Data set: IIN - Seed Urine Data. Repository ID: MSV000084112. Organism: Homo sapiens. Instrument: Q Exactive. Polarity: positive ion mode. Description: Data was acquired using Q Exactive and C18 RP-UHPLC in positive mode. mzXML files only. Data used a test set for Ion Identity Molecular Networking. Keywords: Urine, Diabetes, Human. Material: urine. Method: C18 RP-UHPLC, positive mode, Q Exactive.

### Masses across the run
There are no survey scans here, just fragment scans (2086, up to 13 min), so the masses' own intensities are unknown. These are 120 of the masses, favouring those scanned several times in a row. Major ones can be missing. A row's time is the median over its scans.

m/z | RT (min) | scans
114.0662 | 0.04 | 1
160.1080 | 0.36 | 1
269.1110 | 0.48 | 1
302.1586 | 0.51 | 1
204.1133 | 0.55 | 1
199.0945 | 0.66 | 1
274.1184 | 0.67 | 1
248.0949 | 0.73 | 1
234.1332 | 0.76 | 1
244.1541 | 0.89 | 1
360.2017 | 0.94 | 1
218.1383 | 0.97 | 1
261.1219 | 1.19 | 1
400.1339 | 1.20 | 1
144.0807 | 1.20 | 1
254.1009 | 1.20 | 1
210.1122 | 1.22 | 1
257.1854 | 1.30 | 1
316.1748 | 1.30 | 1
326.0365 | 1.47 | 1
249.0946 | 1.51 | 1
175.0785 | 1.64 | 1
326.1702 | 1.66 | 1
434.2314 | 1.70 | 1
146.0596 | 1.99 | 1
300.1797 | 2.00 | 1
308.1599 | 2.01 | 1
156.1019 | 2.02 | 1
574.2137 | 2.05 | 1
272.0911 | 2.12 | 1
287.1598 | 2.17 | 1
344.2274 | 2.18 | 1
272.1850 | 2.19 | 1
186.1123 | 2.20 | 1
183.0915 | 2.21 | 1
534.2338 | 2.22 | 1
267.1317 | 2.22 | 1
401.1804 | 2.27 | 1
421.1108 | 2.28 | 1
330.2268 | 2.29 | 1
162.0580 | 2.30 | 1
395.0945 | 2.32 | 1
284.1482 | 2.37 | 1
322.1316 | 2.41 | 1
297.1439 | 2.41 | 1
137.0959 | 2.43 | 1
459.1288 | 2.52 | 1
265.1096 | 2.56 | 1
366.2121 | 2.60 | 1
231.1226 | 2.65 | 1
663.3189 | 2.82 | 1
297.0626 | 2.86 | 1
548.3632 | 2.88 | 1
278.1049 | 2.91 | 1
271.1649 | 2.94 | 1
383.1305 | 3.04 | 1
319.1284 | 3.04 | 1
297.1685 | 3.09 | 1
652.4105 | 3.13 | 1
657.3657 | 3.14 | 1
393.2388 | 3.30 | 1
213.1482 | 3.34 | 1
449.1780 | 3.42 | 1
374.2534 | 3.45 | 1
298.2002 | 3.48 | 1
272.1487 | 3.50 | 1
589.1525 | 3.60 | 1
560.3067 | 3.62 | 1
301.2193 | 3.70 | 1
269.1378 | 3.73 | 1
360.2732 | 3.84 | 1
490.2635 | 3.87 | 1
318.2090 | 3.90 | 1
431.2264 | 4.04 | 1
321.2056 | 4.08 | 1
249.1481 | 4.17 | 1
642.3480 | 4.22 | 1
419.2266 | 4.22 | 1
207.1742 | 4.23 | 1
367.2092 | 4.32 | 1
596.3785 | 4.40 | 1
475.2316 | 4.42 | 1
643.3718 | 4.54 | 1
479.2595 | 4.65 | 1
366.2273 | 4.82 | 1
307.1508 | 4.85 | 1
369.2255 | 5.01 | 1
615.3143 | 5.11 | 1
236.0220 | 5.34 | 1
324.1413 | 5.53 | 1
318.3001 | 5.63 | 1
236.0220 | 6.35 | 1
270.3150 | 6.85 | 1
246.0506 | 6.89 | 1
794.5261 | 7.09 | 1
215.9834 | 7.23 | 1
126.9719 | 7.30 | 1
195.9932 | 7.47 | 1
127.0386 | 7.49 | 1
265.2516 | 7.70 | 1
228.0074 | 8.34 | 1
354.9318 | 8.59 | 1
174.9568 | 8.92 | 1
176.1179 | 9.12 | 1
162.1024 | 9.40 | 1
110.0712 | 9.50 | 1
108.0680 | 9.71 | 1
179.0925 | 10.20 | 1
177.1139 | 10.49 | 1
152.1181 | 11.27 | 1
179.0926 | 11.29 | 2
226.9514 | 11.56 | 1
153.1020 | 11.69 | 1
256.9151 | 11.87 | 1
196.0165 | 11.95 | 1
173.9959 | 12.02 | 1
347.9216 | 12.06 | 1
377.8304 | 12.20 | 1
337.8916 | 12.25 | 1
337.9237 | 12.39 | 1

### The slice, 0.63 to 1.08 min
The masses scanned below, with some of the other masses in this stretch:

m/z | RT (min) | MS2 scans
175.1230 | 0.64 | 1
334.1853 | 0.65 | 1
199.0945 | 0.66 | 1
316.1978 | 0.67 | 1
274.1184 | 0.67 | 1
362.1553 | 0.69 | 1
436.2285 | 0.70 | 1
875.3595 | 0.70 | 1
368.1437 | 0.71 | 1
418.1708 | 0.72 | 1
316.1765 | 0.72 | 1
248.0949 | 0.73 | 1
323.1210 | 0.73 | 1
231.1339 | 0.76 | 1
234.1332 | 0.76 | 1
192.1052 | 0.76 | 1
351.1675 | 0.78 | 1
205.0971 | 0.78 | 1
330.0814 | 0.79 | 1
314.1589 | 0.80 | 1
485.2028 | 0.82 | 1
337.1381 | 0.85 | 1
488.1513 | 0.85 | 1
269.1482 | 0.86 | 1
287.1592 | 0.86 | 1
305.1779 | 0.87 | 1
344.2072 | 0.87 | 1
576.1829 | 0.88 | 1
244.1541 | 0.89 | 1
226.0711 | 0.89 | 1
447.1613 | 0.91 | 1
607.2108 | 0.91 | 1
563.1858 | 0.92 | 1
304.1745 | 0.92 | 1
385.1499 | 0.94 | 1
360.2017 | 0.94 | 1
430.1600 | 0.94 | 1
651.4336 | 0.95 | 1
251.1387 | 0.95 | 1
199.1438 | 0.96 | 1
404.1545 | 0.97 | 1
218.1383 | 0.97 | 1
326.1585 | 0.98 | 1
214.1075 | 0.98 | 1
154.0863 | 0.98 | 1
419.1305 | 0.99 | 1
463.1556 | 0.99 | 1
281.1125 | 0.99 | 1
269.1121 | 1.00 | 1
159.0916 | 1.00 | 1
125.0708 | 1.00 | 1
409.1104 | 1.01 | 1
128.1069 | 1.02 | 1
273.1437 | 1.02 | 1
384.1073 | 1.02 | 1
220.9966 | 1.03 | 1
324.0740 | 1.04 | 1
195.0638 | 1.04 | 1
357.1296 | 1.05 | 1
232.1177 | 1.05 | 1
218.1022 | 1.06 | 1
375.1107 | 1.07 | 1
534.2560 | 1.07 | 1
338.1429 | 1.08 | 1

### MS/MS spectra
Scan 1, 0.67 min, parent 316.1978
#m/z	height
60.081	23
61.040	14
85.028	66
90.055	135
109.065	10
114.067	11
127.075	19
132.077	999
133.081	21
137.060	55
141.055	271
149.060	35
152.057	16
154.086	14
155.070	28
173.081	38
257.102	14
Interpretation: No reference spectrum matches. No formula scored well. Small ions: 90.055 C3H8NO2+, 85.028 C4H5O2+.

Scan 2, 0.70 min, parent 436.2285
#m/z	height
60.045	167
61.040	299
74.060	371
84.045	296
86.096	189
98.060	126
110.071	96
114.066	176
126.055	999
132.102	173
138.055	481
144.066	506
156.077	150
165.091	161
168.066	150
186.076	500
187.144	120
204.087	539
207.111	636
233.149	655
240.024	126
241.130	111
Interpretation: C18H34N3O9+; most likely C18H33N3O9 as [M+H]+. No structure assigned. Confidence 0.96. Class: Organooxygen compounds.
Ranked candidates for C18H33N3O9 [M+H]+: CC(=O)NC1C(OC(C)C(N)C(=O)NC(CC(C)C)C(=O)O)OC(CO)C(O)C1O (in silico) (0.10); CCC(C)C(NC(=O)C(N)C(C)OC1OC(CO)C(O)C(O)C1NC(C)=O)C(=O)O (in silico) (0.06); other (0.84)
Assigned peaks: 60.045 = C2H6NO+; 74.060 = C3H8NO+; 84.045 = C4H6NO+; 86.096 = C5H12N+; 98.060 = C5H8NO+; 110.071 = C5H8N3+; 114.066 = C4H8N3O+; 126.055 = C6H8NO2+; 132.102 = C6H14NO2+; 138.055 = C7H8NO2+; 144.066 = C6H10NO3+; 156.077 = C6H10N3O2+; 165.091 = C10H13O2+; 168.066 = C8H10NO3+; 186.076 = C8H12NO4+; 187.144 = C9H19N2O2+; 204.087 = C8H14NO5+; 233.149 = C10H21N2O4+; 241.130 = C12H19NO4+•

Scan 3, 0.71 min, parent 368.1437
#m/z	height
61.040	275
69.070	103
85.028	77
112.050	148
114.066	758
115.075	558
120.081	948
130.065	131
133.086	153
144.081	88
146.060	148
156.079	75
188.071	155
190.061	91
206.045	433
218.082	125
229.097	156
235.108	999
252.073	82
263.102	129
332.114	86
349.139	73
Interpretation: C16H22N3O7+; most likely C16H21N3O7 as [M+H]+. No structure assigned. Confidence 0.97.
Ranked candidates for C16H21N3O7 [M+H]+: Asp-Phe-Ser, NC(CC(=O)O)C(=O)NC(Cc1ccccc1)C(=O)NC(CO)C(=O)O (0.49); Phe-Asp-Ser, NC(Cc1ccccc1)C(=O)NC(CC(=O)O)C(=O)NC(CO)C(=O)O (0.04); other (0.47)
Assigned peaks: 69.070 = C5H9+; 85.028 = C4H5O2+; 112.050 = C4H6N3O+; 114.066 = C4H8N3O+; 115.075 = C6H11O2+; 120.081 = C8H10N+; 130.065 = C9H8N+; 133.086 = C6H13O3+; 144.081 = C10H10N+; 146.060 = C9H8NO+; 188.071 = C11H10NO2+; 190.061 = C9H8N3O2+; 206.045 = C10H8NO4+; 218.082 = C12H12NO3+; 229.097 = C13H13N2O2+; 235.108 = C12H15N2O3+; 263.102 = C13H15N2O4+

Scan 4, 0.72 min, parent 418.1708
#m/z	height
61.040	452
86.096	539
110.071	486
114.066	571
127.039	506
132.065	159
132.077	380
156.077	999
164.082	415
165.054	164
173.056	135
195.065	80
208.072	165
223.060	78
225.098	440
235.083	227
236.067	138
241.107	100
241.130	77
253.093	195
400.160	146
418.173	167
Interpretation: C19H24N5O6+; most likely C19H23N5O6 as [M+H]+. No structure assigned. Confidence 0.97.
Ranked candidates for C19H23N5O6 [M+H]+: NC(CC(=O)O)C(=O)NC(Cc1cnc[nH]1)C(=O)NC(Cc1ccccc1)C(=O)O (0.43); NC(CC(=O)O)C(=O)NC(Cc1ccccc1)C(=O)NC(Cc1cnc[nH]1)C(=O)O (0.03); other (0.54)
Assigned peaks: 86.096 = C5H12N+; 110.071 = C5H8N3+; 114.066 = C4H8N3O+; 127.039 = C6H7O3+; 132.065 = C5H10NO3+; 132.077 = C4H10N3O2+; 156.077 = C6H10N3O2+; 164.082 = C8H10N3O+; 165.054 = C9H9O3+; 173.056 = C6H9N2O4+; 195.065 = C10H11O4+; 208.072 = C9H10N3O3+; 223.060 = C11H11O5+; 225.098 = C9H13N4O3+; 235.083 = C10H11N4O3+; 236.067 = C10H10N3O4+; 241.130 = C10H17N4O3+; 253.093 = C10H13N4O4+; 400.160 = C19H22N5O5+; 418.173 = C19H24N5O6+ precursor

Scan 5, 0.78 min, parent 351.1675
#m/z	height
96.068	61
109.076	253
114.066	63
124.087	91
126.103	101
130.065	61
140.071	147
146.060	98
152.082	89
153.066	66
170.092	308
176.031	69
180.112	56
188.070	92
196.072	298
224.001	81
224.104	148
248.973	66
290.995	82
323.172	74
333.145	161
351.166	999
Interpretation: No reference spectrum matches. No formula scored well. Precursor loses CO to 323.172. Small ions: 170.092 C7H12N3O2+, 153.066 C7H9N2O2+, 152.082 C7H10N3O+, 140.071 C7H10NO2+, 130.065 C9H8N+, 126.103 C6H12N3+, 124.087 C6H10N3+, 114.066 C4H8N3O+, 109.076 C6H9N2+.

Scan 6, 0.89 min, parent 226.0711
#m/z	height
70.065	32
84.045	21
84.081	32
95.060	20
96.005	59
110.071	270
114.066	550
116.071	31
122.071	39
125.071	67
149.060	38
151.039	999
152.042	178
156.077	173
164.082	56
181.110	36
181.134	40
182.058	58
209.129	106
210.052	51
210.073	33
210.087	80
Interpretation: Composition C10H12NO5+; not identified further.

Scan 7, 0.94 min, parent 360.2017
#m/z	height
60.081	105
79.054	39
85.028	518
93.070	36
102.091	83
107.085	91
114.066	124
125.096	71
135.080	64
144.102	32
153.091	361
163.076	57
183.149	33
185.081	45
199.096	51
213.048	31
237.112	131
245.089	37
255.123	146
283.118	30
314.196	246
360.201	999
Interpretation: Tentatively the lipid CAR 10:2;O3 (C17H29NO7, [M+H]+). Confidence 0.55.
Assigned peaks: 60.081 = C3H10N+; 79.054 = C6H7+; 85.028 = C4H5O2+; 93.070 = C7H9+; 102.091 = C5H12NO+; 107.085 = C8H11+; 125.096 = C8H13O+; 135.080 = C9H11O+; 144.102 = C7H14NO2+; 153.091 = C9H13O2+; 163.076 = C10H11O2+; 185.081 = C9H13O4+; 199.096 = C10H15O4+; 255.123 = C13H19O5+; 283.118 = C14H19O6+; 314.196 = C16H28NO5+; 360.201 = C17H30NO7+ precursor

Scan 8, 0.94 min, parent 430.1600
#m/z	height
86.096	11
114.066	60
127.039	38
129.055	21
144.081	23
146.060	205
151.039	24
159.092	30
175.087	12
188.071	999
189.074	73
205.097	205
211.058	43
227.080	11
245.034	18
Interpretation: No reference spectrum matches. Tentative formulas, best first: C21H24N3O7+, score 0.82. If right, neutral C21H23N3O7, [M+H]+. Assuming C21H24N3O7+: fragments: 205.097 C11H13N2O2+, 188.071 C11H10NO2+, 146.060 C9H8NO+, 114.066 C4H8N3O+.

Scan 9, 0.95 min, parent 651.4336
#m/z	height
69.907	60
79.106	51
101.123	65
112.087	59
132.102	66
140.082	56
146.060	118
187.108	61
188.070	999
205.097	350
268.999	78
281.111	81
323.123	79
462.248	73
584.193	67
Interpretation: Best ion formula, uncertain: C39H59N2O6+. Confidence 0.60.
Assigned peaks: 132.102 = C6H14NO2+; 146.060 = C9H8NO+; 187.108 = C8H15N2O3+; 188.070 = C11H10NO2+; 205.097 = C11H13N2O2+; 323.123 = C15H19N2O6+

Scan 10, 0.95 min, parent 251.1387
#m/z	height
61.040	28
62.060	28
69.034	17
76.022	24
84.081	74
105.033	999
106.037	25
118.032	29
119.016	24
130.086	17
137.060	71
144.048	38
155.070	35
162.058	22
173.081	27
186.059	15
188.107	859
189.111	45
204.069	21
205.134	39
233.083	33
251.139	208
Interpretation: [M+H]+ of C13H18N2O3, probably 2-amino-6-(phenylformamido)hexanoic acid, NC(CCCCNC(=O)c1ccccc1)C(=O)O. Confidence 0.72. Class: Carboxylic acids and derivatives.
Ranked candidates for C13H18N2O3 [M+H]+: 2-amino-6-(phenylformamido)hexanoic acid, NC(CCCCNC(=O)c1ccccc1)C(=O)O (0.72); 6-amino-2-benzamidohexanoic acid, NCCCCC(NC(=O)c1ccccc1)C(=O)O (0.05); other (0.23)
Assigned peaks: 84.081 = C5H10N+; 105.033 = C7H5O+ benzoyl; 137.060 = C8H9O2+; 188.107 = C12H14NO+; 251.139 = C13H19N2O3+ precursor

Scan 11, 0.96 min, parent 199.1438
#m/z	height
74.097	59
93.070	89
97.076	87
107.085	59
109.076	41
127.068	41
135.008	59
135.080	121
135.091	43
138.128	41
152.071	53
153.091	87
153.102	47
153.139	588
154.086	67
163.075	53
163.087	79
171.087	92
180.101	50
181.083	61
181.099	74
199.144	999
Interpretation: Composition C10H19N2O2+; not identified further. Confidence 0.94.
Assigned peaks: 74.097 = C4H12N+; 93.070 = C7H9+; 97.076 = C5H9N2+; 107.085 = C8H11+; 109.076 = C6H9N2+; 135.080 = C9H11O+; 135.091 = C8H11N2+; 138.128 = C9H16N+; 153.091 = C9H13O2+; 153.102 = C8H13N2O+; 153.139 = C9H17N2+; 154.086 = C8H12NO2+; 199.144 = C10H19N2O2+ precursor

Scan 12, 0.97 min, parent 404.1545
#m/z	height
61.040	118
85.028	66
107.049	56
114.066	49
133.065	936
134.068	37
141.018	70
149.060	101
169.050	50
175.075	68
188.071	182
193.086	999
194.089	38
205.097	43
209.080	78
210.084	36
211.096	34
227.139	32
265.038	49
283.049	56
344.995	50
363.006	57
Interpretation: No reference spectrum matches. No formula scored well. Small ions: 169.050 C8H9O4+, 107.049 C7H7O+, 85.028 C4H5O2+.

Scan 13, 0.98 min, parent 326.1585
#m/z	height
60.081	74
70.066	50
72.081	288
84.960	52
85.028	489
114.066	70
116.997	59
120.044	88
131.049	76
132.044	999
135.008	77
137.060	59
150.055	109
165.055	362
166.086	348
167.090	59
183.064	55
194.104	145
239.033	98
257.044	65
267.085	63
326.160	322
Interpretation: C16H24NO6+; most likely C16H23NO6 as [M+H]+. No structure assigned. Confidence 0.74.
Assigned peaks: 60.081 = C3H10N+; 70.066 = C4H8N+; 72.081 = C4H10N+; 85.028 = C4H5O2+; 120.044 = C7H6NO+; 131.049 = C9H7O+; 132.044 = C8H6NO+; 137.060 = C8H9O2+; 150.055 = C8H8NO2+; 165.055 = C9H9O3+; 166.086 = C9H12NO2+; 183.064 = C9H11O4+; 267.085 = C13H15O6+; 326.160 = C16H24NO6+ precursor

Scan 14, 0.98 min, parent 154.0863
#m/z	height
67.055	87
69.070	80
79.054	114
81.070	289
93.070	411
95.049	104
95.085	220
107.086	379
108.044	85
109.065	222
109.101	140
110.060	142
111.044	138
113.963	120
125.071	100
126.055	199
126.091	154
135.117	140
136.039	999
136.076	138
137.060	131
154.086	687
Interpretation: Best ion formula, uncertain: C8H12NO2+. Confidence 0.90.
Assigned peaks: 67.055 = C5H7+; 69.070 = C5H9+; 79.054 = C6H7+; 81.070 = C6H9+; 93.070 = C7H9+; 95.049 = C6H7O+; 95.085 = C7H11+; 108.044 = C6H6NO+; 109.065 = C7H9O+; 110.060 = C6H8NO+; 111.044 = C6H7O2+; 126.055 = C6H8NO2+; 126.091 = C7H12NO+; 136.076 = C8H10NO+; 137.060 = C8H9O2+; 154.086 = C8H12NO2+ precursor

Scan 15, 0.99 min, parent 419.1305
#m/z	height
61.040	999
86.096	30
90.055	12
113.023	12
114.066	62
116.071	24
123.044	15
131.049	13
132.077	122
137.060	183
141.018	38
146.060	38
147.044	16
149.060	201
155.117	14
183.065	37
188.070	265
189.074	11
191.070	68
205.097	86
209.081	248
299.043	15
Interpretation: Best ion formula, uncertain: C16H28KO10+. Another ion of the same compound would help confirm this. Much of the strong signal is not assigned to this ion.

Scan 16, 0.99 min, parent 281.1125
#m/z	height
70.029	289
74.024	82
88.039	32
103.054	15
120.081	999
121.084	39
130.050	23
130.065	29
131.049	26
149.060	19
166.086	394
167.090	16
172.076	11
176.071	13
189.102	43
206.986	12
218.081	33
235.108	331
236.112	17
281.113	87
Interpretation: [M+H]+ of C13H16N2O5; best candidate, uncertain: beta-aspartyl-phenylalanine, NC(CC(=O)NC(Cc1ccccc1)C(=O)O)C(=O)O. Confidence 0.62.
Ranked candidates for C13H16N2O5 [M+H]+: beta-aspartyl-phenylalanine, NC(CC(=O)NC(Cc1ccccc1)C(=O)O)C(=O)O (0.62); Asp-Phe, NC(CC(=O)O)C(=O)NC(Cc1ccccc1)C(=O)O (0.05); other (0.33)
Assigned peaks: 70.029 = C3H4NO+; 74.024 = C2H4NO2+; 120.081 = C8H10N+; 166.086 = C9H12NO2+; 189.102 = C11H13N2O+; 235.108 = C12H15N2O3+; 281.113 = C13H17N2O5+ precursor

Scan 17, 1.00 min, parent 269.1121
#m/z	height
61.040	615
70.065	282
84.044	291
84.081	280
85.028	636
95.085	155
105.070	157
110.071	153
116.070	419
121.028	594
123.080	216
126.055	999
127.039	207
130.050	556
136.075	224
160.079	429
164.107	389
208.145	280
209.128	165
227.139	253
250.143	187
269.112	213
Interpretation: C12H17N2O5+; most likely C12H16N2O5 as [M+H]+. No structure assigned. This scan alone may not settle the call. Confidence 0.76.
Assigned peaks: 70.065 = C4H8N+; 84.044 = C4H6NO+; 84.081 = C5H10N+; 85.028 = C4H5O2+; 95.085 = C7H11+; 105.070 = C8H9+; 116.070 = C5H10NO2+; 121.028 = C7H5O2+; 123.080 = C8H11O+; 126.055 = C6H8NO2+; 127.039 = C6H7O3+; 130.050 = C5H8NO3+; 136.075 = C8H10NO+; 164.107 = C10H14NO+; 269.112 = C12H17N2O5+ precursor

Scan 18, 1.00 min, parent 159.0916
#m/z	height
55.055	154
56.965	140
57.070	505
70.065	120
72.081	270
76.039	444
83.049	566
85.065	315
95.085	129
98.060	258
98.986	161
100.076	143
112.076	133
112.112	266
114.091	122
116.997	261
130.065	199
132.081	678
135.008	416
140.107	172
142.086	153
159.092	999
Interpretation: Best ion formula, uncertain: C10H11N2+. Much of the strong signal is not assigned to this ion.

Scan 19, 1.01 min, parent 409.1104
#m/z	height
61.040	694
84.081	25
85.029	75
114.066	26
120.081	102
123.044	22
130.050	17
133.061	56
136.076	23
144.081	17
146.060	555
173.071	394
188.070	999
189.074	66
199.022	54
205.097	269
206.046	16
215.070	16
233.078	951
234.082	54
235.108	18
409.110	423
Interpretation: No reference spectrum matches. No formula scored well. Precursor loses C6H8O6 to 233.078. Small ions: 120.081 C8H10N+, 85.029 C4H5O2+.

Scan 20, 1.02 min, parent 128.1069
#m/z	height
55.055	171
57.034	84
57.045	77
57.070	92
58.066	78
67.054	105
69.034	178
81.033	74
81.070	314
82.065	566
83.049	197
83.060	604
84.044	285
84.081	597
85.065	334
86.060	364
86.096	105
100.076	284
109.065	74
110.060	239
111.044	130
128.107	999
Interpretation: Composition C7H14NO+; not identified further. Confidence 0.99.
Assigned peaks: 55.055 = C4H7+; 57.034 = C3H5O+; 57.070 = C4H9+; 58.066 = C3H8N+; 67.054 = C5H7+; 69.034 = C4H5O+; 81.070 = C6H9+; 82.065 = C5H8N+; 83.049 = C5H7O+; 84.044 = C4H6NO+; 84.081 = C5H10N+; 85.065 = C5H9O+; 86.060 = C4H8NO+; 86.096 = C5H12N+; 100.076 = C5H10NO+; 128.107 = C7H14NO+ precursor

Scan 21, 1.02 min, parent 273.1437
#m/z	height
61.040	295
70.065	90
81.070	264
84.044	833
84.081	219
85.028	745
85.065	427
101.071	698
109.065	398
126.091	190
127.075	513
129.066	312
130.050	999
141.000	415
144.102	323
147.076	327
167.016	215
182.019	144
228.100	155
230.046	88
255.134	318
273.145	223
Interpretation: C12H21N2O5+; most likely C12H20N2O5 as [M+H]+. No structure assigned. Confidence 0.83. Class: Carboxylic acids and derivatives.
Assigned peaks: 70.065 = C4H8N+; 81.070 = C6H9+; 84.044 = C4H6NO+; 84.081 = C5H10N+; 85.028 = C4H5O2+; 85.065 = C5H9O+; 101.071 = C4H9N2O+; 109.065 = C7H9O+; 126.091 = C7H12NO+; 127.075 = C7H11O2+; 129.066 = C5H9N2O2+; 130.050 = C5H8NO3+; 144.102 = C7H14NO2+; 147.076 = C5H11N2O3+; 228.100 = C11H16O5+•; 255.134 = C12H19N2O4+; 273.145 = C12H21N2O5+ precursor

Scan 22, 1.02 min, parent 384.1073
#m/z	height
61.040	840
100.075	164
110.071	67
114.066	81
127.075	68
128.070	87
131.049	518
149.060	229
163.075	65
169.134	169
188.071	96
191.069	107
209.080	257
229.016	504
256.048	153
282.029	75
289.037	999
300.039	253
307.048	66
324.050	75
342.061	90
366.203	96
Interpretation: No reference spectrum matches. No formula scored well. Small ions: 169.134 C9H17N2O+, 128.070 C6H10NO2+, 127.075 C7H11O2+, 114.066 C4H8N3O+, 110.071 C5H8N3+, 100.075 C5H10NO+.

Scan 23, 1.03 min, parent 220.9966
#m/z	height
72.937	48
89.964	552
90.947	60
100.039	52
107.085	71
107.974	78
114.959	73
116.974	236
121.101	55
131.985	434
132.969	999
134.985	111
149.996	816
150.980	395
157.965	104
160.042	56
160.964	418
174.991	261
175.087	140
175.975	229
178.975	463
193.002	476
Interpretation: Reads as inorganic or metal-containing ion. Confidence 0.80.

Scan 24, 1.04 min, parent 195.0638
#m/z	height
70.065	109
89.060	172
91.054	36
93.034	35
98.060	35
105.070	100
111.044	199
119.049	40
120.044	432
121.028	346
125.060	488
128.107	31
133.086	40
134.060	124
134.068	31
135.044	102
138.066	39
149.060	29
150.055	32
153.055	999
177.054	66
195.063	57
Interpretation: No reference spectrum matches. No formula scored well. Small ions: 153.055 C8H9O3+, 125.060 C7H9O2+, 111.044 C6H7O2+, 105.070 C8H9+, 89.060 C4H9O2+.

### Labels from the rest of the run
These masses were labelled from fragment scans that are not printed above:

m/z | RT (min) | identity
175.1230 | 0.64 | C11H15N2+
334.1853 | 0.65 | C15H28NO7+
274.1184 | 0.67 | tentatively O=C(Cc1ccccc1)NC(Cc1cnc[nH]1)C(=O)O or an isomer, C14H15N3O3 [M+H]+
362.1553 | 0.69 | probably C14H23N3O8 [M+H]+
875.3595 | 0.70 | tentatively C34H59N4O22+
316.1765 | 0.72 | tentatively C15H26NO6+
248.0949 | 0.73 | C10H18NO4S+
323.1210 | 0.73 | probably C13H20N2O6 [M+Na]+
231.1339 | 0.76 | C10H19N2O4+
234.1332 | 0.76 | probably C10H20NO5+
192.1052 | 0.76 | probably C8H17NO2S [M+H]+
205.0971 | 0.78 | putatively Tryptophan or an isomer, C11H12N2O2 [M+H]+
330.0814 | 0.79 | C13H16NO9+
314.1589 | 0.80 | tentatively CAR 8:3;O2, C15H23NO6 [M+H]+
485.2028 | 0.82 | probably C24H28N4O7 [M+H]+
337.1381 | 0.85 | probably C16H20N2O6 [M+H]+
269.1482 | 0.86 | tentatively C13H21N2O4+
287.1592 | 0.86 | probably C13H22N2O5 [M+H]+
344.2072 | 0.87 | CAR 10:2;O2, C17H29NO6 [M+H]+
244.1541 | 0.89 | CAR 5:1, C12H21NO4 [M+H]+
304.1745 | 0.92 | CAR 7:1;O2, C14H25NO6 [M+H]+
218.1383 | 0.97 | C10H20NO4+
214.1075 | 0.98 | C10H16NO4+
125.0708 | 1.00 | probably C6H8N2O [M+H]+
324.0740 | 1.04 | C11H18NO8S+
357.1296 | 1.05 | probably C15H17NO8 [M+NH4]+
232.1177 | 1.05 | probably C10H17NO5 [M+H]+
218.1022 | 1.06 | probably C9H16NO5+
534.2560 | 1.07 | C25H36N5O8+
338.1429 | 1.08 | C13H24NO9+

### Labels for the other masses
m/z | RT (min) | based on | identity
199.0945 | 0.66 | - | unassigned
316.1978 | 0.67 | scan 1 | unassigned
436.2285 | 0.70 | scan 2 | probably C18H33N3O9 [M+H]+
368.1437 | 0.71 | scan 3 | probably C16H21N3O7 [M+H]+
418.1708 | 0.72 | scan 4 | probably C19H23N5O6 [M+H]+
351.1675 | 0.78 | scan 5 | unassigned
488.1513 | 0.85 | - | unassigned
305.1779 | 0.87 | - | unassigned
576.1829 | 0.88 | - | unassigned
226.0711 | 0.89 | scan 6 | probably C10H12NO5+
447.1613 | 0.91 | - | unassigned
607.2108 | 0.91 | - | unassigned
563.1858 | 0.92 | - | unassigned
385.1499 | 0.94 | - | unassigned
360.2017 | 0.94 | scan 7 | tentatively CAR 10:2;O3, C17H29NO7 [M+H]+
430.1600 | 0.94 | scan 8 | unassigned
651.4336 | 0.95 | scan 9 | tentatively C39H59N2O6+
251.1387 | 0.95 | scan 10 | likely 2-amino-6-(phenylformamido)hexanoic acid, C13H18N2O3 [M+H]+
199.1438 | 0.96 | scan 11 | C10H19N2O2+
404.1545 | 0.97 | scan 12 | unassigned
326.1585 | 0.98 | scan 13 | probably C16H23NO6 [M+H]+
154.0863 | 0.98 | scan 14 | tentatively C8H12NO2+
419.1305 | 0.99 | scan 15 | tentatively C16H28KO10+ (the spectrum may be mixed)
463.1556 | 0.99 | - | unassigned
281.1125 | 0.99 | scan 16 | tentatively beta-aspartyl-phenylalanine, C13H16N2O5 [M+H]+
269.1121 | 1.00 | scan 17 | probably C12H16N2O5 [M+H]+
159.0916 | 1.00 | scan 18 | tentatively C10H11N2+ (the spectrum may be mixed)
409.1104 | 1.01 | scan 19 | unassigned
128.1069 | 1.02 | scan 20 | C7H14NO+
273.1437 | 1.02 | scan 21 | probably C12H20N2O5 [M+H]+
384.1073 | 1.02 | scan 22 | unassigned
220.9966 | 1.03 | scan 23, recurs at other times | probably an inorganic or metal-containing ion (perhaps background, or a peak's tail)
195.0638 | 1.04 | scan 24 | unassigned
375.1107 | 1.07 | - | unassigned